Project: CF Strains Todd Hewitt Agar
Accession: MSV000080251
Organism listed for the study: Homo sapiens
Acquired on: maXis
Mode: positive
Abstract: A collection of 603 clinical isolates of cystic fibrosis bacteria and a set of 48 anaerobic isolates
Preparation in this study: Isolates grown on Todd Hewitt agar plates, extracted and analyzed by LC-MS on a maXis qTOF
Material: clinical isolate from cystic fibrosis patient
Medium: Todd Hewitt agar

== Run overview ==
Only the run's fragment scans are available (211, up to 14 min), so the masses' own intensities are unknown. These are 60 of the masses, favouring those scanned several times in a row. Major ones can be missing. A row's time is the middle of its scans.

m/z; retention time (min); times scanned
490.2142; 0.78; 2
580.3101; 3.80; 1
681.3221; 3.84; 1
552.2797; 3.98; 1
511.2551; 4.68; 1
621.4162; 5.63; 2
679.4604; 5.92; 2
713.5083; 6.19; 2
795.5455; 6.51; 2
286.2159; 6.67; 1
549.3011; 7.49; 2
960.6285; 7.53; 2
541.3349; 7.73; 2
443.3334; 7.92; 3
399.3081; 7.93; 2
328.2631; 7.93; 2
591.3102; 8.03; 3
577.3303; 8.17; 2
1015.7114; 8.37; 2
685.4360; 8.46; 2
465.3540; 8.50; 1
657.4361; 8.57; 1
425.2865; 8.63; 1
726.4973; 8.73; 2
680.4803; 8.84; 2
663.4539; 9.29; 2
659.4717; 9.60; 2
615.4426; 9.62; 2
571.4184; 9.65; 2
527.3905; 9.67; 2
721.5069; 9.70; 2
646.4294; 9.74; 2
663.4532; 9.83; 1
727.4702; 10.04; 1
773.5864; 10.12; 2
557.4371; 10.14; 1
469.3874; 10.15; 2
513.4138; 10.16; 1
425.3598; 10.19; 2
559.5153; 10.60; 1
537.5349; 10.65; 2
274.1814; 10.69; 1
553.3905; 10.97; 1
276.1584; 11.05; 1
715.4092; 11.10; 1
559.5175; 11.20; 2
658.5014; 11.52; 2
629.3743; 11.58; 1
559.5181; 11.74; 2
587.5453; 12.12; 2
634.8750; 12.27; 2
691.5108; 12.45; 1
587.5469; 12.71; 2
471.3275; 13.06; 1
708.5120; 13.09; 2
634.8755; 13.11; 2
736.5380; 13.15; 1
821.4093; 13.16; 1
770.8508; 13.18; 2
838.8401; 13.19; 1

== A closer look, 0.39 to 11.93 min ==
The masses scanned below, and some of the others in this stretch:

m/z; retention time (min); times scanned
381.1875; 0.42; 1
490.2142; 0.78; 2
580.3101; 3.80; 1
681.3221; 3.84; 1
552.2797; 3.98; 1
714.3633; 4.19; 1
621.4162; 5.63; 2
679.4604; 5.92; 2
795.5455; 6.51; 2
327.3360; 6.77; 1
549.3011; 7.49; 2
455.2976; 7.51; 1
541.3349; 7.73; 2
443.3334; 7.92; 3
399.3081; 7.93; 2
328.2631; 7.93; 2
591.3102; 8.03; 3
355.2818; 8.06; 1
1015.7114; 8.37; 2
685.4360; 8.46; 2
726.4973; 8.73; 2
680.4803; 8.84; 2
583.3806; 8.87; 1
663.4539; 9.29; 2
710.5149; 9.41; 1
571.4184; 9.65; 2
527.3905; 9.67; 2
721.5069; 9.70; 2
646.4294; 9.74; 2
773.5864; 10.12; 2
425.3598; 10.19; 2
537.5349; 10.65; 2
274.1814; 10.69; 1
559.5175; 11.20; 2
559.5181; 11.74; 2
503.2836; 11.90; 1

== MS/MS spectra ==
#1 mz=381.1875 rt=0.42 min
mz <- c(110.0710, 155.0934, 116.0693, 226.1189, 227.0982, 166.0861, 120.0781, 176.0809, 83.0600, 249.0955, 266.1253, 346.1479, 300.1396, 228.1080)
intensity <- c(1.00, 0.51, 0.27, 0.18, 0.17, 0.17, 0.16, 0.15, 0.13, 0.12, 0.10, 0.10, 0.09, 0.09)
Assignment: Small ions: 116.0693 C5H10NO2+, 83.0600 C4H7N2+.

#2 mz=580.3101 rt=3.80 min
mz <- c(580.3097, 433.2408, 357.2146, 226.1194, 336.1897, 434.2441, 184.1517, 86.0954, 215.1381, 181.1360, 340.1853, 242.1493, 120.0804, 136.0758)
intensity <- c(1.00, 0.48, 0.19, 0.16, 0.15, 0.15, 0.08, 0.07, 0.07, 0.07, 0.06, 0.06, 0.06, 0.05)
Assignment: Tentative composition C29H43N5NaO6+. This ion alone may not settle the call. (p = 0.65)

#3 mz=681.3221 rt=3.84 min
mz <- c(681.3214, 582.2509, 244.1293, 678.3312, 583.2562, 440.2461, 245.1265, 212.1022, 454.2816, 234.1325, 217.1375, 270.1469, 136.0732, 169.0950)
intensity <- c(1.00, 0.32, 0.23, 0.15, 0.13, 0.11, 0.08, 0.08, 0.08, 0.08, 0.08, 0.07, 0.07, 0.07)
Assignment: Unassigned.

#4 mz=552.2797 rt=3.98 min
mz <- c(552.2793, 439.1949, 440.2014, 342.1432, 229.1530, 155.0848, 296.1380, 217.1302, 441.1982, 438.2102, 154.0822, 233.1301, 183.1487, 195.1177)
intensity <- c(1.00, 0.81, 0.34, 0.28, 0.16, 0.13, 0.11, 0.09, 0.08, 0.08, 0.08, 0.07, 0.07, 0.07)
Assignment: Fragments: 183.1487 C10H19N2O+, 155.0848 C12H11+. Tentative composition C27H39N5NaO6+. (p = 0.58).
Structure candidates for C27H39N5O6 [M+Na]+, most likely first:
- Azumamide b, CC1NC(=O)C(C(C)C)NC(=O)C(C)C(CC=CCCC(N)=O)NC(=O)C(Cc2ccc(O)cc2)NC1=O 0.12
- other 0.88

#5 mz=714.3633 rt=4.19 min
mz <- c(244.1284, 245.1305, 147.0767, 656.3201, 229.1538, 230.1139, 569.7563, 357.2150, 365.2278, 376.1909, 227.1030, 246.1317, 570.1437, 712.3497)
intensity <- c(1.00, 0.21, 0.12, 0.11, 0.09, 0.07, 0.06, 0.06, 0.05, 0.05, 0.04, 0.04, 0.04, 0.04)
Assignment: Tentative composition C43H48N5O5+. (p = 0.58)

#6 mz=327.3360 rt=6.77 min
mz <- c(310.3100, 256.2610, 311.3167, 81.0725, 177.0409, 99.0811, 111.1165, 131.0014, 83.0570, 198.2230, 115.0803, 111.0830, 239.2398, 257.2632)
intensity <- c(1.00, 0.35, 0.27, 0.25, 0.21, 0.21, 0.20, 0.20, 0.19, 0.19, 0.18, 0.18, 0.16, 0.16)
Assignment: Assigned product ions: 310.3100 C20H40NO+, 256.2610 C16H34NO+. C20H43N2O+; most likely C20H42N2O as [M+H]+. No structure assigned. Much of the strong signal is not assigned to this ion.

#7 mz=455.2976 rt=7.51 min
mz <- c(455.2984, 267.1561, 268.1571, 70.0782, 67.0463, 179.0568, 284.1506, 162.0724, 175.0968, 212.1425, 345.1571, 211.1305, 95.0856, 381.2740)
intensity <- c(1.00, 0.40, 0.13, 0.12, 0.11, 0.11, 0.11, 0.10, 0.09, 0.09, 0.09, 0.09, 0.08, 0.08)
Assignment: Tentative composition C23H44NaO7+. A better scan would help confirm this.

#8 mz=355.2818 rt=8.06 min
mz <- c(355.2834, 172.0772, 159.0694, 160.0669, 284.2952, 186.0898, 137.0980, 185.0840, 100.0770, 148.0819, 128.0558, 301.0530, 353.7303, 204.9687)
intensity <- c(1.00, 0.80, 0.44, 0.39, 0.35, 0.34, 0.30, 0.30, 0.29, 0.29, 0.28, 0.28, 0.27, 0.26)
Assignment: Tentative composition C24H36NO+. What was isolated is the M+1 isotope of that ion.

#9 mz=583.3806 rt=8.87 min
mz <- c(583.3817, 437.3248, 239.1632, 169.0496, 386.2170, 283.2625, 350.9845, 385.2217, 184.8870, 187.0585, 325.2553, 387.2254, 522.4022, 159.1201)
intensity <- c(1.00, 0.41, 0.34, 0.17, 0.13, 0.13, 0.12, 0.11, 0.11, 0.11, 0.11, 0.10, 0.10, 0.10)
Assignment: Precursor loses C6H10O4 to 437.3248.

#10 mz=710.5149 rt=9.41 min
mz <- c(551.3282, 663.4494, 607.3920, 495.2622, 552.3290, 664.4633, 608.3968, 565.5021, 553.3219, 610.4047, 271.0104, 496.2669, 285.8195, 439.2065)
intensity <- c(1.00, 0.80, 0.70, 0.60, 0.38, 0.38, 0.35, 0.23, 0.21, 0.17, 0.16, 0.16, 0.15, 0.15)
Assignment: Not annotated.

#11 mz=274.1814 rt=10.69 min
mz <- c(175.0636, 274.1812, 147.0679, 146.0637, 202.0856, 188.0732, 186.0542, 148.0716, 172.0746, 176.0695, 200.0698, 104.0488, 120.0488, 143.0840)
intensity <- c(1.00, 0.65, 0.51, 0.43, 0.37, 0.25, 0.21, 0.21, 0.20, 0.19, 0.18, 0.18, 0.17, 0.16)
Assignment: C17H24NO2+; most likely C17H23NO2 as [M+H]+. No structure assigned. (p = 0.87)

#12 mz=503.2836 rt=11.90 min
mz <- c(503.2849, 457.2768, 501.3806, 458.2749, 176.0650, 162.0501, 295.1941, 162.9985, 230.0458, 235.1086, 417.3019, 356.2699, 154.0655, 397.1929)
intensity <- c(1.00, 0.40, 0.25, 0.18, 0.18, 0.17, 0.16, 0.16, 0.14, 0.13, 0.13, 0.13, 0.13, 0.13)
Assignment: Precursor loses CH2O2 to 457.2768.

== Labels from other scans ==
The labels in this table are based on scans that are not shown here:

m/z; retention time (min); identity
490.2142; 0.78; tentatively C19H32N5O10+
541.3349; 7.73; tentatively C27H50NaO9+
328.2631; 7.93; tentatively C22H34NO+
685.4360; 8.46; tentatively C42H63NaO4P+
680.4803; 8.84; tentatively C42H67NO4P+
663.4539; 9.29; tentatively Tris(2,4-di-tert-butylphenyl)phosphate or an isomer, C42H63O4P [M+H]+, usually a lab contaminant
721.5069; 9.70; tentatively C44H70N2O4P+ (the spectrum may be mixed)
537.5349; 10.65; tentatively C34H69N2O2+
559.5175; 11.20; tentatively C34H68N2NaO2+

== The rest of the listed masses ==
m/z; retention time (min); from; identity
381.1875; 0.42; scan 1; unassigned
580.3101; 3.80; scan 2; tentatively C29H43N5NaO6+
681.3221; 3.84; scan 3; unassigned
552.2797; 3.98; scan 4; tentatively C27H39N5NaO6+
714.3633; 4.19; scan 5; tentatively C43H48N5O5+
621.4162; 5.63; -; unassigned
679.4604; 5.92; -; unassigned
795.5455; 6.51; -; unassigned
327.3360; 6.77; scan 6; probably C20H42N2O [M+H]+ (the spectrum may be mixed)
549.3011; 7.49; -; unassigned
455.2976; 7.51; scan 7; tentatively C23H44NaO7+
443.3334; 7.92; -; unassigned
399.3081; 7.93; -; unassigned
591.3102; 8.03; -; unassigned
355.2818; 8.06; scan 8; perhaps an isotope peak of C24H36NO+
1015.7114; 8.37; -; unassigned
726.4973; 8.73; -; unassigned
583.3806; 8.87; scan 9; unassigned
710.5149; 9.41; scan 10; unassigned
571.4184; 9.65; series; likely a PEG-type polymer or detergent, one of a series with steps of C2H4O
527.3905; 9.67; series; likely a PEG-type polymer or detergent, one of a series with steps of C2H4O
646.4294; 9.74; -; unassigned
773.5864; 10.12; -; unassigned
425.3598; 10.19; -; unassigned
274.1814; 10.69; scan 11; probably C17H23NO2 [M+H]+
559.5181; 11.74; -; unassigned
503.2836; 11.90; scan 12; unassigned